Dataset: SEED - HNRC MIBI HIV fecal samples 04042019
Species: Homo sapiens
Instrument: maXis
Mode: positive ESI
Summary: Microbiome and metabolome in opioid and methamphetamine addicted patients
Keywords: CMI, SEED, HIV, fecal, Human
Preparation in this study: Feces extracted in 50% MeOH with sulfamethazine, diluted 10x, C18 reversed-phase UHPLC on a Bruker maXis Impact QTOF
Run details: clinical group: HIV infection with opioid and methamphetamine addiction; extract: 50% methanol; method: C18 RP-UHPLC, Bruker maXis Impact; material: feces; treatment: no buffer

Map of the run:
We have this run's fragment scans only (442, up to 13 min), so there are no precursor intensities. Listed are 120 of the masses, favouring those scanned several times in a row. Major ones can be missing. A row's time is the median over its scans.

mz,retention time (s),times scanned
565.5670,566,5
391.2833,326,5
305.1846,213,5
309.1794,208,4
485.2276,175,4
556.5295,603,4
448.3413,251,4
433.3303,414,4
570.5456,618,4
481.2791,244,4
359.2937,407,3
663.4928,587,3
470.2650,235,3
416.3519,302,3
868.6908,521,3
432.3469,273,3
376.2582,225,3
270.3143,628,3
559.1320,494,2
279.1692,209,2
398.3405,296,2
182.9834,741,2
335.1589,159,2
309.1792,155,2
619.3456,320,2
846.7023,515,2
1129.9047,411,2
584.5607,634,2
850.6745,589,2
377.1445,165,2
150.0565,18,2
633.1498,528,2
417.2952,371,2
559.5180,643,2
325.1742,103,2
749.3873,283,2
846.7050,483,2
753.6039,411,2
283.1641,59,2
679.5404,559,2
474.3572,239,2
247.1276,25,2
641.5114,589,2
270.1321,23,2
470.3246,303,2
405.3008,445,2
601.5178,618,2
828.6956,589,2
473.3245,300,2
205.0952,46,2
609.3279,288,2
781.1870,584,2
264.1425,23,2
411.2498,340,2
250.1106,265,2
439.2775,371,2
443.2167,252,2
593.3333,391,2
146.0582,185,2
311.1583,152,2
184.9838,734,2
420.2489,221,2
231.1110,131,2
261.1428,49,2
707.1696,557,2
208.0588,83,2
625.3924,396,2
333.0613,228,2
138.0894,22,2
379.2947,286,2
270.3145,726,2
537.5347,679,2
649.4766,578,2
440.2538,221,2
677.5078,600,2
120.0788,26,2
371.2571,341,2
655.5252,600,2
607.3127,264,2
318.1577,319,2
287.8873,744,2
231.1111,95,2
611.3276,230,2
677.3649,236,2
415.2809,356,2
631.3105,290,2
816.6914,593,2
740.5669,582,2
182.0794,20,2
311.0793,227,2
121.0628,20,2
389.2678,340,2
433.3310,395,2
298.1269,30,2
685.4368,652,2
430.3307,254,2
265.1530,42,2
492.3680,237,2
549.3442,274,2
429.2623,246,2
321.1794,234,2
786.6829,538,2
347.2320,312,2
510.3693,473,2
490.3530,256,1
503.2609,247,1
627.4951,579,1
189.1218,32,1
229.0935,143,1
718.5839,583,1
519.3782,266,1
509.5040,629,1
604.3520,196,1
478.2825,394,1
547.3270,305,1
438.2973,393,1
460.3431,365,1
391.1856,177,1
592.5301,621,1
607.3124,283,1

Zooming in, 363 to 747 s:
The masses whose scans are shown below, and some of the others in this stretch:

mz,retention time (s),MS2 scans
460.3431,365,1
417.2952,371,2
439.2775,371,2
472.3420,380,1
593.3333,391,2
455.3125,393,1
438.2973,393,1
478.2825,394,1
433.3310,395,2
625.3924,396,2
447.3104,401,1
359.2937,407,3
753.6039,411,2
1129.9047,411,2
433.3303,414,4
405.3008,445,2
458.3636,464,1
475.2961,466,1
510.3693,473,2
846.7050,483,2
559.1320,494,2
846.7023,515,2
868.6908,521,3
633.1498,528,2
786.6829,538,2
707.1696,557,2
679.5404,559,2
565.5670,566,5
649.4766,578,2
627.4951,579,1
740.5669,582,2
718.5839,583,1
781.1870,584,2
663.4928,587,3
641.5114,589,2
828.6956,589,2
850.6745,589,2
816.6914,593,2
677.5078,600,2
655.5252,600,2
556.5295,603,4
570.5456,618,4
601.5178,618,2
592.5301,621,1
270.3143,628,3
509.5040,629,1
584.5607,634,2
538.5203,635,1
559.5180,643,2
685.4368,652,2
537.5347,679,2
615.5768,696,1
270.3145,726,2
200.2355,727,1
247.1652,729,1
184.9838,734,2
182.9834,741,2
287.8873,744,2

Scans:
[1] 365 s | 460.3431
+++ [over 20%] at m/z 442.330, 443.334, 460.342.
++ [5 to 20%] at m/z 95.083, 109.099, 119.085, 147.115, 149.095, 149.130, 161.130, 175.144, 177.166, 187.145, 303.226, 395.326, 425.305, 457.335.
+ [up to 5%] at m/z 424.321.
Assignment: Tentative composition C28H46NO4+.
Peak formulas, by exact mass:
  460.342 = C28H46NO4+ (precursor)
  442.330 = C28H44NO3+ loss of H2O
  303.226 = C20H31O2+
  187.145 = C14H19+
  161.130 = C12H17+
  149.130 = C11H17+
  149.095 = C10H13O+
  147.115 = C11H15+
  119.085 = C9H11+
  109.099 = C8H13+

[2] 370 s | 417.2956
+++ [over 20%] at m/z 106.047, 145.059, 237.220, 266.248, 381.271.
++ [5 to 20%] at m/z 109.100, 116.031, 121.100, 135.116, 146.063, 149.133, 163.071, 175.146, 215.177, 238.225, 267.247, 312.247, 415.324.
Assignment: Likely formula C21H40N2O6 ([M+H]+, ion C21H41N2O6+). Class: Carboxylic acids and derivatives.
Candidates for C21H40N2O6 [M+H]+, with the chance of each:
  CCCCCCCCCCCCCC(O)CC(=O)NCC(=O)NC(CO)C(=O)O (in silico) (0.13)
  CC(C)CCCCCCCCCCC(O)CC(=O)NCC(=O)NC(CO)C(=O)O (in silico) (0.07)
  something else (0.80)
Peak formulas, by exact mass:
  381.271 = C21H37N2O4+ loss of 2 H2O
  312.247 = C18H34NO3+
  266.248 = C17H32NO+
  237.220 = C16H29O+
  215.177 = C16H23+
  175.146 = C13H19+
  163.071 = C5H11N2O4+
  145.059 = C5H9N2O3+
  135.116 = C10H15+
  121.100 = C9H13+
  116.031 = C4H6NO3+
  109.100 = C8H13+
  106.047 = C3H8NO3+

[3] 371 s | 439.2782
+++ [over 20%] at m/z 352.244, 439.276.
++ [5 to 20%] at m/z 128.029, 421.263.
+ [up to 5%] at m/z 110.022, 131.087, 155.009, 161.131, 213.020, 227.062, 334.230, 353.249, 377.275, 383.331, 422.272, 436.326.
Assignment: Elutes with scan 2, and the two masses fit one molecule, C21H40N2O6, as [M+H]+ there and [M+Na]+ here. So this ion is probably C21H40N2NaO6+.
Candidates for C21H40N2O6 [M+Na]+, with the chance of each:
  CCCCCCCCCCCCCC(O)CC(=O)NCC(=O)NC(CO)C(=O)O (in silico) (0.07)
  CC(C)CCCCCCCCCCC(O)CC(=O)NCC(=O)NC(CO)C(=O)O (in silico) (0.05)
  something else (0.88)
Peak formulas, by exact mass:
  439.276 = C21H40N2NaO6+ (precursor)
  421.263 = C21H38N2NaO5+ loss of H2O
  377.275 = C20H38N2NaO3+ loss of CH2O3
  334.230 = C18H33NNaO3+
  161.131 = C12H17+
  128.029 = C3H7NNaO3+
  110.022 = C5H4NO2+

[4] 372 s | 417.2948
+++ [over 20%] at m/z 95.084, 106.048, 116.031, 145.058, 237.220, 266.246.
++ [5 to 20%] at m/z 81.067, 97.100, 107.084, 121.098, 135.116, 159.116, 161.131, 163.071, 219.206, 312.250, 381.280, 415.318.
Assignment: Likely formula C21H40N2O6 ([M+H]+, ion C21H41N2O6+). Class: Carboxylic acids and derivatives.
Candidates for C21H40N2O6 [M+H]+, with the chance of each:
  CCCCCCCCCCCCCC(O)CC(=O)NCC(=O)NC(CO)C(=O)O (in silico) (0.13)
  CC(C)CCCCCCCCCCC(O)CC(=O)NCC(=O)NC(CO)C(=O)O (in silico) (0.07)
  something else (0.80)
Peak formulas, by exact mass:
  312.250 = C18H34NO3+
  266.246 = C17H32NO+
  237.220 = C16H29O+
  163.071 = C5H11N2O4+
  161.131 = C12H17+
  159.116 = C12H15+
  145.058 = C5H9N2O3+
  135.116 = C10H15+
  107.084 = C8H11+
  106.048 = C3H8NO3+
  97.100 = C7H13+
  95.084 = C7H11+
  81.067 = C6H9+

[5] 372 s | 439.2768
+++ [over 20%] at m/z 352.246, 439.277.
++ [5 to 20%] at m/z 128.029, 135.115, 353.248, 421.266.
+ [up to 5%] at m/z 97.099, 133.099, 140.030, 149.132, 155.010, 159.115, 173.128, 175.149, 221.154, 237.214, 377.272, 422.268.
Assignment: Elutes with scan 2, and the two masses fit one molecule, C21H40N2O6, as [M+H]+ there and [M+Na]+ here. The ion is then C21H40N2NaO6+.
Candidates for C21H40N2O6 [M+Na]+, with the chance of each:
  CCCCCCCCCCCCCC(O)CC(=O)NCC(=O)NC(CO)C(=O)O (in silico) (0.11)
  CC(C)CCCCCCCCCCC(O)CC(=O)NCC(=O)NC(CO)C(=O)O (in silico) (0.09)
  something else (0.80)
Peak formulas, by exact mass:
  439.277 = C21H40N2NaO6+ (precursor)
  421.266 = C21H38N2NaO5+ loss of H2O
  377.272 = C20H38N2NaO3+ loss of CH2O3
  159.115 = C12H15+
  149.132 = C11H17+
  140.030 = C4H7NNaO3+
  135.115 = C10H15+
  133.099 = C10H13+
  128.029 = C3H7NNaO3+
  97.099 = C7H13+

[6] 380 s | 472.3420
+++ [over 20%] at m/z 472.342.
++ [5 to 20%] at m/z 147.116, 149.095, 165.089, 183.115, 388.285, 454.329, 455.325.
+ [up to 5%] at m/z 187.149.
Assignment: Tentative composition C29H46NO4+.
Peak formulas, by exact mass:
  472.342 = C29H46NO4+ (precursor)
  454.329 = C29H44NO3+ loss of H2O
  388.285 = C24H38NO3+ loss of C5H8O
  183.115 = C14H15+
  165.089 = C10H13O2+
  149.095 = C10H13O+
  147.116 = C11H15+

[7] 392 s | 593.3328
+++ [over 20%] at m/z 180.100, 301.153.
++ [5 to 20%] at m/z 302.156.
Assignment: Ion formula C33H45N4O6+; adduct and structure open.
Peak formulas, by exact mass:
  180.100 = C10H14NO2+

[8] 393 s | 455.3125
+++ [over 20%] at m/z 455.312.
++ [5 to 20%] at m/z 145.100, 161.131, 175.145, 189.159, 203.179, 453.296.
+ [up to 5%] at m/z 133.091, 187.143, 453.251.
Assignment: Ion formula C27H44NaO4+; adduct and structure open. Another ion of the same compound would help confirm this.
Peak formulas, by exact mass:
  455.312 = C27H44NaO4+ (precursor)
  203.179 = C15H23+
  161.131 = C12H17+
  145.100 = C11H13+

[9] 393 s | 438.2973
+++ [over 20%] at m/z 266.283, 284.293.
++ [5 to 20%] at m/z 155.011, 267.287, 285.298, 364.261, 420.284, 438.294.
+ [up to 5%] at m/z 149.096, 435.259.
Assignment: C21H44NO6P, [M+H]+: LPE O-16:1 or an isomer (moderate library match). The chain is known only by its carbons and double bonds.
Peak formulas, by exact mass:
  438.294 = C21H45NO6P+ (precursor)
  364.261 = C18H39NO4P+ loss of C3H6O2
  284.293 = C18H38NO+
  266.283 = C18H36N+

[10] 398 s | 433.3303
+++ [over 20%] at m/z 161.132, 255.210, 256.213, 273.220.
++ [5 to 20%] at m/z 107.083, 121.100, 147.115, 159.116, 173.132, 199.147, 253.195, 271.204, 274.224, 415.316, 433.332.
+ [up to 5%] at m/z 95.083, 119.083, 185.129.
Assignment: Likely formula C27H44O4 ([M+H]+, ion C27H45O4+).
Peak formulas, by exact mass:
  415.316 = C27H43O3+ loss of H2O
  273.220 = C19H29O+
  271.204 = C19H27O+
  255.210 = C19H27+
  199.147 = C15H19+
  185.129 = C14H17+
  173.132 = C13H17+
  161.132 = C12H17+
  159.116 = C12H15+
  147.115 = C11H15+
  121.100 = C9H13+
  119.083 = C9H11+
  107.083 = C8H11+

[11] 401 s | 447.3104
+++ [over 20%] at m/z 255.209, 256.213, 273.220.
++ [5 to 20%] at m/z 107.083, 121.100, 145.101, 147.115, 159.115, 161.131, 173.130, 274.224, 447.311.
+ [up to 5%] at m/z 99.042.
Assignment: Likely formula C27H42O5 ([M+H]+, ion C27H43O5+). Class: Steroids and steroid derivatives.
Peak formulas, by exact mass:
  447.311 = C27H43O5+ (precursor)
  273.220 = C19H29O+
  255.209 = C19H27+
  173.130 = C13H17+
  161.131 = C12H17+
  159.115 = C12H15+
  147.115 = C11H15+
  145.101 = C11H13+
  121.100 = C9H13+
  107.083 = C8H11+
  99.042 = C5H7O2+

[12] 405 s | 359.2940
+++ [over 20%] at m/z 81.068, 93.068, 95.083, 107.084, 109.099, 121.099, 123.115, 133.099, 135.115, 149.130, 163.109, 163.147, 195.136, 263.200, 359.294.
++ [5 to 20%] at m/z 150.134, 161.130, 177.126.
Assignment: [M+H-H2O]+, C24H40O3, CC(CCC(=O)O)C1CCC2C3CCC4CC(O)CCC4(C)C3CCC12C, Lithocholic acid [level 2].
Peak formulas, by exact mass:
  359.294 = C24H39O2+ (precursor)
  263.200 = C17H27O2+ loss of C7H12
  195.136 = C12H19O2+
  177.126 = C12H17O+
  163.147 = C12H19+
  163.109 = C11H15O+
  161.130 = C12H17+
  149.130 = C11H17+
  135.115 = C10H15+
  133.099 = C10H13+
  123.115 = C9H15+
  121.099 = C9H13+
  109.099 = C8H13+
  107.084 = C8H11+
  95.083 = C7H11+

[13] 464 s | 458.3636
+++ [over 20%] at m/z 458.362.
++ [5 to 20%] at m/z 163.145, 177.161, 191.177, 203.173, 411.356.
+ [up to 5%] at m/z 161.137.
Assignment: Tentative composition C29H48NO3+.

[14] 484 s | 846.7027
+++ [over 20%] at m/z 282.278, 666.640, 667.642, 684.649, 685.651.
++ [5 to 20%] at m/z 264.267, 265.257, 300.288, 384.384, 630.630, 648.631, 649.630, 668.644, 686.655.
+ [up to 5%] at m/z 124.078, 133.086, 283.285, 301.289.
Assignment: Likely formula C48H95NO10 ([M+H]+, ion C48H96NO10+). Class: Sphingolipids.
Peak formulas, by exact mass:
  684.649 = C42H86NO5+
  648.631 = C46H82N+
  300.288 = C18H38NO2+
  282.278 = C18H36NO+
  264.267 = C18H34N+

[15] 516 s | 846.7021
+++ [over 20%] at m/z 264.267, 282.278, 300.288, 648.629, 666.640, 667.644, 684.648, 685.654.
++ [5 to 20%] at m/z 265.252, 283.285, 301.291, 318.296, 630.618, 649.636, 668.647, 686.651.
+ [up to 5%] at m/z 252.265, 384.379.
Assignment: Likely formula C48H95NO10 ([M+H]+, ion C48H96NO10+). Class: Sphingolipids.
Peak formulas, by exact mass:
  684.648 = C42H86NO5+
  648.629 = C42H82NO3+
  384.379 = C24H50NO2+
  318.296 = C18H40NO3+
  300.288 = C18H38NO2+
  282.278 = C18H36NO+
  265.252 = C18H33O+
  264.267 = C18H34N+
  252.265 = C17H34N+

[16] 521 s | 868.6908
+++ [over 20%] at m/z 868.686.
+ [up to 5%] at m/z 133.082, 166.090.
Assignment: Tentative composition C48H95NNaO10+. Another ion of the same compound would help confirm this.

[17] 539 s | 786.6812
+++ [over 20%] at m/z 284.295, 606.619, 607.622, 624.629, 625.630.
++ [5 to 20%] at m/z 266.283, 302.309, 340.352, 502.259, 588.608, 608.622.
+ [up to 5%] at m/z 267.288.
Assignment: Likely formula C46H91NO8 ([M+H]+, ion C46H92NO8+). Class: Sphingolipids.
Peak formulas, by exact mass:
  624.629 = C40H82NO3+
  588.608 = C40H78NO+
  340.352 = C22H46NO+
  266.283 = C18H36N+

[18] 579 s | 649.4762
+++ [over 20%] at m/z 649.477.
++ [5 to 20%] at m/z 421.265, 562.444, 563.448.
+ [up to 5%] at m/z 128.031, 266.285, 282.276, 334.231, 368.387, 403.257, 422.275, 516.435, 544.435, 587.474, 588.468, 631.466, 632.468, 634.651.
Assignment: Likely formula C35H66N2O7 ([M+Na]+, ion C35H66N2NaO7+). Class: Carboxylic acids and derivatives.
Candidates for C35H66N2O7 [M+Na]+, with the chance of each:
  CC(C)CCCCCCCCCCC(=O)OC(CCCCCCCCCCC(C)C)CC(=O)NCC(=O)NC(CO)C(=O)O (in silico) (0.10)
  NAGlySer 14:0/16:0, CCCCCCCCCCCCCC(=O)OC(CCCCCCCC)CCCCCCC(=O)NCC(=O)NC(CO)C(=O)O (0.07)
  CCCCCCCCCCCCCC(=O)OC(CCCCCCCCCCCCC)CC(=O)NCC(=O)NC(CO)C(=O)O (in silico) (0.05)
  something else (0.78)
Peak formulas, by exact mass:
  649.477 = C35H66N2NaO7+ (precursor)
  587.474 = C34H64N2NaO4+ loss of CH2O3
  544.435 = C34H58NO4+
  421.265 = C21H38N2NaO5+
  368.387 = C24H50NO+
  282.276 = C18H36NO+
  128.031 = C3H7NNaO3+

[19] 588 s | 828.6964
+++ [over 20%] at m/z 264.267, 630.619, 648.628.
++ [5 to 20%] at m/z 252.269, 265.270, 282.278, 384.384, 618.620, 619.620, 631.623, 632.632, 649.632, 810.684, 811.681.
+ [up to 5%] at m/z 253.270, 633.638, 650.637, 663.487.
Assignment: Likely formula C48H93NO9 ([M+H]+, ion C48H94NO9+). Class: Sphingolipids.
Candidates for C48H93NO9 [M+H]+, with the chance of each:
  CCCCCCCCCCCCCC=CC(O)C(COC1OC(CO)C(O)C(O)C1O)NC(=O)OCCCCCCCCCCCCCCCCCCCCCCC (0.07)
  something else (0.93)
Peak formulas, by exact mass:
  648.628 = C42H82NO3+
  632.632 = C42H82NO2+
  282.278 = C18H36NO+
  264.267 = C18H34N+
  252.269 = C17H34N+

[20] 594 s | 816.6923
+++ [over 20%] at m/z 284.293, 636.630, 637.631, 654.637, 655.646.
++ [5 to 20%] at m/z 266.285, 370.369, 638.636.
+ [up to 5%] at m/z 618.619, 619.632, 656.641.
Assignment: Likely formula C47H93NO9 ([M+H]+, ion C47H94NO9+). Class: Sphingolipids.
Peak formulas, by exact mass:
  655.646 = C42H87O4+
  654.637 = C41H84NO4+
  619.632 = C42H83O2+
  284.293 = C18H38NO+

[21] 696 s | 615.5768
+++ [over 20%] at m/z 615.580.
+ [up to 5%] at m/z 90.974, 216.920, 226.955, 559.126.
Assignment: Reads as inorganic or metal-containing ion. This scan alone may not settle the call.

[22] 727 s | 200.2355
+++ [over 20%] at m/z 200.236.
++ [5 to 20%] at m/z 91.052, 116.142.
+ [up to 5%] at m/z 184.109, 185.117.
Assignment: Ion formula C13H30N+; adduct and structure open. Class: Organonitrogen compounds. This scan alone may not settle the call.
Peak formulas, by exact mass:
  200.236 = C13H30N+ (precursor)
  116.142 = C7H18N+ loss of C6H12

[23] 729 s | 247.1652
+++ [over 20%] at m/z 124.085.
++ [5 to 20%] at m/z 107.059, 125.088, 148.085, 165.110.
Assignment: Tentative composition C12H19N6+.
Peak formulas, by exact mass:
  148.085 = C8H10N3+ loss of C4H9N3
  124.085 = C6H10N3+
  107.059 = C6H7N2+

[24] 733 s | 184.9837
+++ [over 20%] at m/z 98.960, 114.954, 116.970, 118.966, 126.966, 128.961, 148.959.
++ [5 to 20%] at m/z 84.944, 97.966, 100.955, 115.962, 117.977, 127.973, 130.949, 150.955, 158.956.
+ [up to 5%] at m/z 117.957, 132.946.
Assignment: Reads as inorganic or metal-containing ion.

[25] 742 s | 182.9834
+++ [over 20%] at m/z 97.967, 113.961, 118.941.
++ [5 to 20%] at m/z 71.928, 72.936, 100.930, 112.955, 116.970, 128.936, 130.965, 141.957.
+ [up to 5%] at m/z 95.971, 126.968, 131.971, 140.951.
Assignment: Reads as inorganic or metal-containing ion.

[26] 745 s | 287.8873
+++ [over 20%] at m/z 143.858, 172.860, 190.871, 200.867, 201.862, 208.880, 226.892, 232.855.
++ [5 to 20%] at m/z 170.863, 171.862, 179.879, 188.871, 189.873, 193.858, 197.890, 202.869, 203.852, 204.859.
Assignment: Reads as inorganic or metal-containing ion.

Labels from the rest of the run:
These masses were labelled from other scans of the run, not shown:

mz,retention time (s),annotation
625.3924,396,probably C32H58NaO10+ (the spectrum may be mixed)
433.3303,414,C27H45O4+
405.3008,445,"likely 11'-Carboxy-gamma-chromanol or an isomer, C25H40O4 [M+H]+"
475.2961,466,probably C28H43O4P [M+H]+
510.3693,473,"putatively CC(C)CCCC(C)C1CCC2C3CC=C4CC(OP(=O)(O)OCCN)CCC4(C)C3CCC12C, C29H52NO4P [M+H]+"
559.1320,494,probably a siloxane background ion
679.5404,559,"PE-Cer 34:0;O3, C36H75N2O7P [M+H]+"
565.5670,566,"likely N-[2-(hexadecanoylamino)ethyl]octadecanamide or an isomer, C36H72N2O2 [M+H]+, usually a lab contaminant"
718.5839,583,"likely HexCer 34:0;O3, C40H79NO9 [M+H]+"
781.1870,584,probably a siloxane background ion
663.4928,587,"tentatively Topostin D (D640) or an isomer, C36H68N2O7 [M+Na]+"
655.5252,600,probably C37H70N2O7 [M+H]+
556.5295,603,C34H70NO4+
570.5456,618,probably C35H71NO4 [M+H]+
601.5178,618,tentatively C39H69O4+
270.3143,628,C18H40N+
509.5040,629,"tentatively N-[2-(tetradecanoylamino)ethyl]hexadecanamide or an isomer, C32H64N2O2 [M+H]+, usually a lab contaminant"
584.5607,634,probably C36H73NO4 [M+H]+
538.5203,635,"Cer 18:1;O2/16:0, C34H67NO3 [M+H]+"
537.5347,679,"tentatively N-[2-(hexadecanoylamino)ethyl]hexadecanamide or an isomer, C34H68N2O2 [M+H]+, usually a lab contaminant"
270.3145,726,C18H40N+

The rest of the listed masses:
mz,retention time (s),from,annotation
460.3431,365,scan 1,tentatively C28H46NO4+
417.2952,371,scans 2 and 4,probably C21H40N2O6 [M+H]+
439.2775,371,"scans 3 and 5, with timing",probably [M+Na]+ of the molecule that gives 417.2952 (C21H40N2O6)
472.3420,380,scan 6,tentatively C29H46NO4+
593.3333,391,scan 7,C33H45N4O6+
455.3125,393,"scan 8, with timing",probably [M+Na]+ of the molecule that gives 433.3310 (C27H44O4)
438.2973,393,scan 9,"tentatively LPE O-16:1 or an isomer, C21H44NO6P [M+H]+"
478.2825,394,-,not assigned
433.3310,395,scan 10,probably C27H44O4 [M+H]+
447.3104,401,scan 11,probably C27H42O5 [M+H]+
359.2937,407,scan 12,"putatively Lithocholic acid, C24H40O3 [M+H-H2O]+"
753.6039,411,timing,probably [2M+H]+ of the molecule that gives 359.2937 (putatively Lithocholic acid)
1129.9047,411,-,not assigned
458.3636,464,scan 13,tentatively C29H48NO3+
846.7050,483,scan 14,probably C48H95NO10 [M+H]+
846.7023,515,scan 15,probably C48H95NO10 [M+H]+
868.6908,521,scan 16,tentatively C48H95NNaO10+
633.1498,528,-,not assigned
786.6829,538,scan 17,probably C46H91NO8 [M+H]+
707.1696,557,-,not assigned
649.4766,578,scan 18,probably C35H66N2O7 [M+Na]+
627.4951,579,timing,probably [M+H]+ of the molecule that gives 649.4766 (C35H66N2O7)
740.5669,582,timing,probably [M+Na]+ of the molecule that gives 718.5839 (likely HexCer 34:0;O3)
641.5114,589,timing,probably [M+H]+ of the molecule that gives 663.4928 (tentatively Topostin D (D640) or an isomer)
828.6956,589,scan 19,probably C48H93NO9 [M+H]+
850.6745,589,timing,probably [M+Na]+ of the molecule that gives 828.6956 (C48H93NO9)
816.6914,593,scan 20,probably C47H93NO9 [M+H]+
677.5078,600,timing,probably [M+Na]+ of the molecule that gives 655.5252 (C37H70N2O7)
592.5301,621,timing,probably [M+Na]+ of the molecule that gives 570.5456 (C35H71NO4)
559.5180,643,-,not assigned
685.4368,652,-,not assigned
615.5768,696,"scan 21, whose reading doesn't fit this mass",not assigned
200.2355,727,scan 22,probably C13H30N+
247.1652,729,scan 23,tentatively C12H19N6+
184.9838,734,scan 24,probably an inorganic or metal-containing ion
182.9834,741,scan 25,probably an inorganic or metal-containing ion
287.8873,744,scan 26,probably an inorganic or metal-containing ion

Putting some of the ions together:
- At 371 s, 2 masses probably come from one molecule, C21H40N2O6: 417.2952 [M+H]+ and 439.2775 [M+Na]+.
- At 395 s, 2 masses probably come from one molecule, C27H44O4: 433.3310 [M+H]+ and 455.3125 [M+Na]+.
- At 407 s, 2 masses probably come from one molecule, putatively Lithocholic acid (C24H40O3): 359.2937 [M+H-H2O]+ and 753.6039 [2M+H]+.
- At 578 s, 2 masses probably come from one molecule, C35H66N2O7: 649.4766 [M+Na]+ and 627.4951 [M+H]+.
- At 583 s, 2 masses probably come from one molecule, likely HexCer 34:0;O3 (C40H79NO9): 718.5839 [M+H]+ and 740.5669 [M+Na]+.
- At 587 s, 2 masses probably come from one molecule, tentatively Topostin D (D640) or an isomer (C36H68N2O7): 663.4928 [M+Na]+ and 641.5114 [M+H]+.
- At 589 s, 2 masses probably come from one molecule, C48H93NO9: 828.6956 [M+H]+ and 850.6745 [M+Na]+.
- At 600 s, 2 masses probably come from one molecule, C37H70N2O7: 655.5252 [M+H]+ and 677.5078 [M+Na]+.
- At 618 s, 2 masses probably come from one molecule, C35H71NO4: 570.5456 [M+H]+ and 592.5301 [M+Na]+.